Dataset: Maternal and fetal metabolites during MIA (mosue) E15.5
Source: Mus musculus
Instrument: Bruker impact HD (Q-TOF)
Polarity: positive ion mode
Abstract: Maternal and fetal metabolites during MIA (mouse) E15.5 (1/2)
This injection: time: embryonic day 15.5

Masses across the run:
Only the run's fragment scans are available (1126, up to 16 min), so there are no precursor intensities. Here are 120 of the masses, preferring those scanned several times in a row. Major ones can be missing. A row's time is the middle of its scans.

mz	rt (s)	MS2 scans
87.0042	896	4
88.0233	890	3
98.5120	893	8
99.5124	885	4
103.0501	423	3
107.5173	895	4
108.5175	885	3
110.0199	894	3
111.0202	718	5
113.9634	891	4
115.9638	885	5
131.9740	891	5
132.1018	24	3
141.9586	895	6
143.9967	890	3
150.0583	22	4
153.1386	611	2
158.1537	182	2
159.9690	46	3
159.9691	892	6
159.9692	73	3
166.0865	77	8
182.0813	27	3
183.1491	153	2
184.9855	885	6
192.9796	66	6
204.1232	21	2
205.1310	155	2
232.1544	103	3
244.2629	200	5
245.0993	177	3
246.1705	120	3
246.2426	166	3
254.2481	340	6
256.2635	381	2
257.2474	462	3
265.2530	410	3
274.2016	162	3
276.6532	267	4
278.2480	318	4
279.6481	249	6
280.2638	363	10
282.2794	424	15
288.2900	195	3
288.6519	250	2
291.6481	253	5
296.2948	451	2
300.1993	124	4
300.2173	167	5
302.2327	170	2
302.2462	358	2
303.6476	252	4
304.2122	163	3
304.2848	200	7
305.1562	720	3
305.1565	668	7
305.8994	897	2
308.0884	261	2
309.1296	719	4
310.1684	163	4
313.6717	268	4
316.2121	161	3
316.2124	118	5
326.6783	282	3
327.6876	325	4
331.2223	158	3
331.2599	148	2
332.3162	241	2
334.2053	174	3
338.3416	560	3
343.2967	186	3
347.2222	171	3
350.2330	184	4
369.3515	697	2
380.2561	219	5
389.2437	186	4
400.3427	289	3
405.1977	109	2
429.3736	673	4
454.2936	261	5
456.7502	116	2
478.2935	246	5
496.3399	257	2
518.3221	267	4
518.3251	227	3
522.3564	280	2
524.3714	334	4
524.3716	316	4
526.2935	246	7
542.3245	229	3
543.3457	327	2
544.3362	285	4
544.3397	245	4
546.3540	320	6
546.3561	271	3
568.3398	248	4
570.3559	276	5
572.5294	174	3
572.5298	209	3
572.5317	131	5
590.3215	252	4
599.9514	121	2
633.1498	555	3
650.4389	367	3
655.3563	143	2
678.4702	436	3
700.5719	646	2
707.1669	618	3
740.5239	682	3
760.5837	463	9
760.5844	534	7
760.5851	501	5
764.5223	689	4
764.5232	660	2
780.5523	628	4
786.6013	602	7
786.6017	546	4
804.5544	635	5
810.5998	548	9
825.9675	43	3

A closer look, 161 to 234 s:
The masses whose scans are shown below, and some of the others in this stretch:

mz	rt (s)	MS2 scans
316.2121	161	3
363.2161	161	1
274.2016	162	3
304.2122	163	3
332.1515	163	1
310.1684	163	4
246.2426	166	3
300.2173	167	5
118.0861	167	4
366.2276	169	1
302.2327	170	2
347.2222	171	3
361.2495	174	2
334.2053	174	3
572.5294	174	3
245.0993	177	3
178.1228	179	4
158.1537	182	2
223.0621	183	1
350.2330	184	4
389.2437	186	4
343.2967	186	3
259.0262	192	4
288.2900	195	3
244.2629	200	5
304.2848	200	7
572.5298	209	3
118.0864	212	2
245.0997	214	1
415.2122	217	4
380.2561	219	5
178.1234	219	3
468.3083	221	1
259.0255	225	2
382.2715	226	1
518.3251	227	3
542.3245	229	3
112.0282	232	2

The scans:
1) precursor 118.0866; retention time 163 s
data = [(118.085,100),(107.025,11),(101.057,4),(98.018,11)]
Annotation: Tentative composition C5H12NO2+.

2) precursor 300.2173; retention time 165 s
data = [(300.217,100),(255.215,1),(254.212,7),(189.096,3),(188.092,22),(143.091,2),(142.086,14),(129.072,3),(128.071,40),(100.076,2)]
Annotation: C16H30NO4+; most likely C16H29NO4 as [M+H]+. No structure assigned. (p = 0.99).
Candidates for C16H29NO4 [M+H]+, with the chance of each:
- 4-(2-ethylhexoxy)-4-oxo-2-pyrrolidin-1-ylbutanoic acid, CCCCC(CC)COC(=O)CC(C(=O)O)N1CCCC1: 0.22
- CCCCC(CC)COC(=O)CCN1CCCC1C(=O)O (in silico): 0.08
- something else: 0.70
Peak formulas, by exact mass:
- m/z 300.217 precursor
- m/z 254.212 C15H28NO2+ (loss of CH2O2)
- m/z 188.092 C8H14NO4+
- m/z 142.086 C7H12NO2+
- m/z 128.071 C6H10NO2+

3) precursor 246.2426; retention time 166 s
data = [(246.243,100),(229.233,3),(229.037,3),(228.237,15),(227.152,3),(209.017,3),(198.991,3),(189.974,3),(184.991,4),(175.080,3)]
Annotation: Ion formula C14H32NO2+; adduct and structure open. This scan alone may not settle the call.

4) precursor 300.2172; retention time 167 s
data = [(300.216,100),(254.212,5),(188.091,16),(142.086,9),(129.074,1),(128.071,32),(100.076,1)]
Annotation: C16H30NO4+; most likely C16H29NO4 as [M+H]+. No structure assigned. (p = 0.99). Likely class: Carboxylic acids and derivatives.
Candidates for C16H29NO4 [M+H]+, with the chance of each:
- 4-(2-ethylhexoxy)-4-oxo-2-pyrrolidin-1-ylbutanoic acid, CCCCC(CC)COC(=O)CC(C(=O)O)N1CCCC1: 0.22
- CCCCC(CC)COC(=O)CCN1CCCC1C(=O)O (in silico): 0.08
- something else: 0.70
Peak formulas, by exact mass:
- m/z 300.216 precursor
- m/z 254.212 C15H28NO2+ (loss of CH2O2)
- m/z 188.091 C8H14NO4+
- m/z 142.086 C7H12NO2+
- m/z 128.071 C6H10NO2+

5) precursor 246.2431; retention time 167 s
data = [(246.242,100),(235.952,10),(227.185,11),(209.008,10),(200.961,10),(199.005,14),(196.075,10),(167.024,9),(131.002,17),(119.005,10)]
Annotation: Tentative composition C14H32NO2+. This scan alone may not settle the call.

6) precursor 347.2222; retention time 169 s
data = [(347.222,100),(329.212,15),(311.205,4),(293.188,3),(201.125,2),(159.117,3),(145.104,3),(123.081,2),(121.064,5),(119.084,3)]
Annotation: Ion formula C21H31O4+; adduct and structure open. (p = 1.00).
Candidates for C21H30O4 [M+H]+, with the chance of each:
- Corticosterone, CC12CCC(=O)C=C1CCC1C2C(O)CC2(C)C(C(=O)CO)CCC12: 0.11
- CC12CCC(=O)CC1=CCC1C2C(O)CC2(C)C(C(=O)CO)CCC12: 0.07
- pachyclavulariolide C, COC12CC(C)=CCCC3(C)C4CCC(C)(O4)C3CC1=C(C)C(=O)O2: 0.04
- CC12CCC(O)CC1=CCC1C2C(=O)CC2(C)C(C(=O)CO)CCC12: 0.04
- something else: 0.74
Peak formulas, by exact mass:
- m/z 347.222 precursor
- m/z 329.212 C21H29O3+ (loss of H2O)
- m/z 293.188 C21H25O+ (loss of 3 H2O)
- m/z 159.117 C12H15+
- m/z 123.081 C8H11O+
- m/z 121.064 C8H9O+
- m/z 119.084 C9H11+

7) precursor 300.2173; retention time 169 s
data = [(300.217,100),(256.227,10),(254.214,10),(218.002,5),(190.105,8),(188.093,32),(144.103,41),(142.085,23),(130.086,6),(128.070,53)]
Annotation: Ion formula C16H30NO4+; adduct and structure open. This scan alone may not settle the call.

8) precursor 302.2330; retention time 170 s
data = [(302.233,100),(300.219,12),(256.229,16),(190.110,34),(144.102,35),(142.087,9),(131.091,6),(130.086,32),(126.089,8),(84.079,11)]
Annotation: Fragments with one fitting formula: 144.102 C7H14NO2+, 130.086 C6H12NO2+. No formula scored well. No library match.

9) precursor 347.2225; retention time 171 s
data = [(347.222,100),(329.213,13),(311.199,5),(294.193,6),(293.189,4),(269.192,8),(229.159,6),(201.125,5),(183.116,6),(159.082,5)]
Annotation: Ion formula C21H31O4+; adduct and structure open.

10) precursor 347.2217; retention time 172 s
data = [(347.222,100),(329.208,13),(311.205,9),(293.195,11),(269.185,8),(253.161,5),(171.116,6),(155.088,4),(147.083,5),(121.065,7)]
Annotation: Ion formula C21H31O4+; adduct and structure open.

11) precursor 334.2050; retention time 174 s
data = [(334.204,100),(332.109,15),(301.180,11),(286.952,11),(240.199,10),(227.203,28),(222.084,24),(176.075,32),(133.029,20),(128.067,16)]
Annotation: Ion formula C16H32NO4S+; adduct and structure open. This scan alone may not settle the call.

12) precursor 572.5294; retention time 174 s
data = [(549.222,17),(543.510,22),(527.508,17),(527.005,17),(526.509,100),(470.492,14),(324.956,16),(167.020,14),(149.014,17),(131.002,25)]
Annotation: Mass differences fit CH3NO to 527.508. No formula scored well. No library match.

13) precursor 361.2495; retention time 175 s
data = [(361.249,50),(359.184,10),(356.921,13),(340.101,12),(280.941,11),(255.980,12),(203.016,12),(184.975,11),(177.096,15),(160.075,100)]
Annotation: Tentative composition C21H33N2O3+. (p = 0.53).
Peak formulas, by exact mass:
- m/z 361.249 precursor
- m/z 160.075 C10H10NO+

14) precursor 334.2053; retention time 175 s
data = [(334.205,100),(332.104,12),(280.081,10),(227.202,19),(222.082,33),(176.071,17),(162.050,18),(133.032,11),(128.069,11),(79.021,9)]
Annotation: Tentative composition C16H32NO4S+. This scan alone may not settle the call.

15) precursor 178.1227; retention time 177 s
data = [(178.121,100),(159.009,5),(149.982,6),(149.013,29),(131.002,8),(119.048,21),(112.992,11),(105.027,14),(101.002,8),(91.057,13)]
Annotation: Tentative composition C11H16NO+. This scan alone may not settle the call.

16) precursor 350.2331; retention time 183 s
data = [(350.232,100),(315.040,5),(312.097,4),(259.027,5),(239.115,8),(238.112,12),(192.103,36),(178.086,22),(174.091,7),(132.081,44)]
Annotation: C20H32NO4+; most likely C20H31NO4 as [M+H]+. No structure assigned. (p = 0.81).
Candidates for C20H31NO4 [M+H]+, with the chance of each:
- CC(C)(C)OC(=O)CCNC(Cc1ccccc1)C(=O)OC(C)(C)C: 0.22
- something else: 0.78
Peak formulas, by exact mass:
- m/z 350.232 precursor
- m/z 239.115 C12H17NO4+•
- m/z 178.086 C10H12NO2+
- m/z 174.091 C11H12NO+
- m/z 132.081 C9H10N+

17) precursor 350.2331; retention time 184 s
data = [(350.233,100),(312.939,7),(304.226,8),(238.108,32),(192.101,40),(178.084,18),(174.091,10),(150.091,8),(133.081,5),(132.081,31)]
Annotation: Ion formula C20H32NO4+; adduct and structure open. (p = 0.95).
Candidates for C20H31NO4 [M+H]+, with the chance of each:
- CC(C)(C)OC(=O)CCNC(Cc1ccccc1)C(=O)OC(C)(C)C: 0.10
- something else: 0.90
Peak formulas, by exact mass:
- m/z 350.233 precursor
- m/z 304.226 C19H30NO2+ (loss of CH2O2)
- m/z 238.108 C12H16NO4+
- m/z 192.101 C11H14NO2+
- m/z 174.091 C11H12NO+
- m/z 150.091 C9H12NO+
- m/z 132.081 C9H10N+

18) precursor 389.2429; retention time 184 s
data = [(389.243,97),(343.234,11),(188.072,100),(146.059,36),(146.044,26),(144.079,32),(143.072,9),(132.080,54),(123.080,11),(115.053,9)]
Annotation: C22H33N2O4+; most likely C22H32N2O4 as [M+H]+. No structure assigned. (p = 0.94). Likely class: Carboxylic acids and derivatives.
Candidates for C22H32N2O4 [M+H]+, with the chance of each:
- CCCCCCCCOC(=O)CCNC(Cc1c[nH]c2ccccc12)C(=O)O (in silico): 0.09
- CCCCC(CC)COC(=O)CCNC(Cc1c[nH]c2ccccc12)C(=O)O (in silico): 0.08
- something else: 0.83
Peak formulas, by exact mass:
- m/z 389.243 precursor
- m/z 146.059 C9H8NO+
- m/z 146.044 C5H8NO4+
- m/z 144.079 C10H10N+
- m/z 132.080 C9H10N+
- m/z 123.080 C8H11O+
- m/z 115.053 C9H7+

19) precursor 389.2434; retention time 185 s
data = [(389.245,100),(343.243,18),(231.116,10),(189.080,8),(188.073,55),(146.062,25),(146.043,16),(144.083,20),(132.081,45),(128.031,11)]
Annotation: Fragments with one fitting formula: 132.081 C9H10N+. No formula scored well. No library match.

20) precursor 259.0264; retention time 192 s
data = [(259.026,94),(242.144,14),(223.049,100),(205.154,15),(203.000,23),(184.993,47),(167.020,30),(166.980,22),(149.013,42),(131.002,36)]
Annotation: Tentative composition C13H8ClN2O2+.

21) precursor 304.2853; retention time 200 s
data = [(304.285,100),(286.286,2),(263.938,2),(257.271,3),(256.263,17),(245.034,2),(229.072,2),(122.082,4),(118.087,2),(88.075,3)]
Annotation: Tentative composition C17H38NO3+. This scan alone may not settle the call. (p = 0.79).
Peak formulas, by exact mass:
- m/z 304.285 precursor
- m/z 256.263 C16H34NO+ (loss of CH4O2)
- m/z 118.087 C5H12NO2+
- m/z 88.075 C4H10NO+

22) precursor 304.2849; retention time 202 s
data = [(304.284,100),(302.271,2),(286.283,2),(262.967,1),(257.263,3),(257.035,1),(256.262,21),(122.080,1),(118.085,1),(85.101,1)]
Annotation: Tentative composition C17H38NO3+. (p = 0.55).
Peak formulas, by exact mass:
- m/z 304.284 precursor
- m/z 256.262 C16H34NO+ (loss of CH4O2)
- m/z 122.080 C4H12NO3+
- m/z 118.085 C5H12NO2+
- m/z 85.101 C6H13+

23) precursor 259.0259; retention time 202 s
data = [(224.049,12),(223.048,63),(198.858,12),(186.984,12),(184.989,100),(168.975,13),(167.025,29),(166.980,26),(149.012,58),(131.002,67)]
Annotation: Reads as metal adduct ion. (p = 0.63)

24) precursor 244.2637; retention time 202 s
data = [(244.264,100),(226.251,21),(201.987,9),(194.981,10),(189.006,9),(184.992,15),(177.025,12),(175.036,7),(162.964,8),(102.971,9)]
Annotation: Tentative composition C15H34NO+.

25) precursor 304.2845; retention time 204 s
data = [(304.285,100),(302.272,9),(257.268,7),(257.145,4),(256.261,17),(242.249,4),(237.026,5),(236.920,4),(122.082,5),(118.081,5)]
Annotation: Tentative composition C17H38NO3+.

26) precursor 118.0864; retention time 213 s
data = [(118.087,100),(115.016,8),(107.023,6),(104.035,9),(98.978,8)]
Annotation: Tentative composition C5H12NO2+.

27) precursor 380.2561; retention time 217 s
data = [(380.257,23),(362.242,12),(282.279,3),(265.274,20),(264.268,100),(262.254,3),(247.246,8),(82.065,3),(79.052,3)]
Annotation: Ion formula C18H39NO5P+; adduct and structure open.

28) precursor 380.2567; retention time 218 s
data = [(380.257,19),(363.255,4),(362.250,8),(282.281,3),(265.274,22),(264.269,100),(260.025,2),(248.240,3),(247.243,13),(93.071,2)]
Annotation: Ion formula C18H39NO5P+; adduct and structure open. This scan alone may not settle the call. Some main peaks are unassigned, so the spectrum may be mixed.

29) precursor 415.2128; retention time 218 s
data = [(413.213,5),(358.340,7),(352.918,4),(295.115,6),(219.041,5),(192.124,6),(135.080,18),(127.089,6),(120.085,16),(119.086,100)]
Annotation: Tentative composition C24H31O6+. (p = 0.55).
Peak formulas, by exact mass:
- m/z 295.115 C15H19O6+
- m/z 135.080 C9H11O+
- m/z 119.086 C9H11+

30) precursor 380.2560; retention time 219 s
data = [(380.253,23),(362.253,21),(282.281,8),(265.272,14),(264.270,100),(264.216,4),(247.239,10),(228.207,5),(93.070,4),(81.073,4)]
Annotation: Ion formula C18H39NO5P+; adduct and structure open. Some main peaks are unassigned, so the spectrum may be mixed.

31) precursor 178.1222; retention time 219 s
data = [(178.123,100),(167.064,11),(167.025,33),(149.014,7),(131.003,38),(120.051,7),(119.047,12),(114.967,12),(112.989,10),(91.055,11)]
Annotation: Tentative composition C11H16NO+. This scan alone may not settle the call.

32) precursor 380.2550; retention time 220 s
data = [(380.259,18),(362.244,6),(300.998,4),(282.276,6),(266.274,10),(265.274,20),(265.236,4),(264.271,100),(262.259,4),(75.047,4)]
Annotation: Ion formula C18H39NO5P+; adduct and structure open. Some main peaks are unassigned, so the spectrum may be mixed.

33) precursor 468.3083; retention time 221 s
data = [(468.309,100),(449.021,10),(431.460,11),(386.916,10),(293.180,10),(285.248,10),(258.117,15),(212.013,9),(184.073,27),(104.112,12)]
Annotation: Tentative composition C22H47NO7P+.

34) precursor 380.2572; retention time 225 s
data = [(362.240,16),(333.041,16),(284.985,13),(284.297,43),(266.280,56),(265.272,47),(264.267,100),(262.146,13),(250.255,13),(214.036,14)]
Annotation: Tentative composition C18H39NO5P+.

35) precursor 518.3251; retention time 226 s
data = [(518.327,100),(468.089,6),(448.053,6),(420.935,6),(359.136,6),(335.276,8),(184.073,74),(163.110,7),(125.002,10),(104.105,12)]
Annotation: No formula scored well. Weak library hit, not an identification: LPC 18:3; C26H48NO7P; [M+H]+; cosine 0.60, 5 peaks.

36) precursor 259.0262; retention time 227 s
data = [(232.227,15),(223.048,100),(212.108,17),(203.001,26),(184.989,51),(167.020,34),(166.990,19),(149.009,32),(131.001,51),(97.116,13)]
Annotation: Tentative composition C13H8ClN2O2+.

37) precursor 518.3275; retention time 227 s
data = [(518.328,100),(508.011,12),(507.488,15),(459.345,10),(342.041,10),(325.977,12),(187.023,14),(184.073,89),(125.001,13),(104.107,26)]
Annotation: Fragments with one fitting formula: 104.107 C5H14NO+. No formula scored well. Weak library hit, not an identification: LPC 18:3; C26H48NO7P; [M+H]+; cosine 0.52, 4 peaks.

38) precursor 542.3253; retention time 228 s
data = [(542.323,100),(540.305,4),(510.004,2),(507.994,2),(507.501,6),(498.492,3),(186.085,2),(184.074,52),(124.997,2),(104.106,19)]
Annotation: Lipid: LPC 20:5 (C28H48NO7P, [M+H]+).
Peak formulas, by exact mass:
- m/z 542.323 precursor
- m/z 104.106 C5H14NO+

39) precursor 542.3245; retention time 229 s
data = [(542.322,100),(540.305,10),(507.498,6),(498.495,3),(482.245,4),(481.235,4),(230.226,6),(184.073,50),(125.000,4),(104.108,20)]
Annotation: Fragments are those of a lysophosphatidylcholine. Mass fits LPC 20:5, C28H48NO7P, as [M+H]+.
Peak formulas, by exact mass:
- m/z 542.322 precursor
- m/z 184.073 C5H15NO4P+
- m/z 125.000 C2H6O4P+
- m/z 104.108 C5H14NO+

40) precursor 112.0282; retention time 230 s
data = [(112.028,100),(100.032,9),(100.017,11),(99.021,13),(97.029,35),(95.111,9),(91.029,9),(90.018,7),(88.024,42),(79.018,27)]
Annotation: No formula scored well. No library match.

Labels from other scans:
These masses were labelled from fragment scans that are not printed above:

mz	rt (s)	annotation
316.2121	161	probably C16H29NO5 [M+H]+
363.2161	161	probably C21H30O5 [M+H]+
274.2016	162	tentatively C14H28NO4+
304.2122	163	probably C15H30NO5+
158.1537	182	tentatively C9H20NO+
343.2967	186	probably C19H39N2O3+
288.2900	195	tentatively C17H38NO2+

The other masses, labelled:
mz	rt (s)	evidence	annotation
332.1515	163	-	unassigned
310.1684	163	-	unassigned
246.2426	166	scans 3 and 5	probably C14H32NO2+
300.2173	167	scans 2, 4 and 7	probably C16H29NO4 [M+H]+
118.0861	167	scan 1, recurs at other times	tentatively C5H12NO2+ (perhaps background, or a peak's tail)
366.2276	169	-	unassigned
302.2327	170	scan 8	unassigned
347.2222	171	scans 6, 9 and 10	C21H31O4+
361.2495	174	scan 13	tentatively C21H33N2O3+
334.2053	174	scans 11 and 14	probably C16H32NO4S+
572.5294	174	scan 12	unassigned
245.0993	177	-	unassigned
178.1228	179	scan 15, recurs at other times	tentatively C11H16NO+ (perhaps background, or a peak's tail)
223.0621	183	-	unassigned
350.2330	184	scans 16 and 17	probably C20H31NO4 [M+H]+
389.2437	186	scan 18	probably C22H32N2O4 [M+H]+
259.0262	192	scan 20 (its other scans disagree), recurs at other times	tentatively C13H8ClN2O2+ (perhaps background, or a peak's tail)
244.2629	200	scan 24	tentatively C15H34NO+
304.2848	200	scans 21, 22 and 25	tentatively C17H38NO3+
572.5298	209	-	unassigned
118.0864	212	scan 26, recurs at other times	tentatively C5H12NO2+ (perhaps background, or a peak's tail)
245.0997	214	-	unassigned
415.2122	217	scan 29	tentatively C24H31O6+
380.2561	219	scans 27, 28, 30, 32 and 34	probably C18H39NO5P+
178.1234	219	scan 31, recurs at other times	tentatively C11H16NO+ (perhaps background, or a peak's tail)
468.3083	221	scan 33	tentatively C22H47NO7P+
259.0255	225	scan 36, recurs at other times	tentatively C13H8ClN2O2+ (perhaps background, or a peak's tail)
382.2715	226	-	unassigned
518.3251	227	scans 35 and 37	unassigned
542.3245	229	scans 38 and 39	LPC 20:5, C28H48NO7P [M+H]+
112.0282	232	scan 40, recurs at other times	unassigned (perhaps background, or a peak's tail)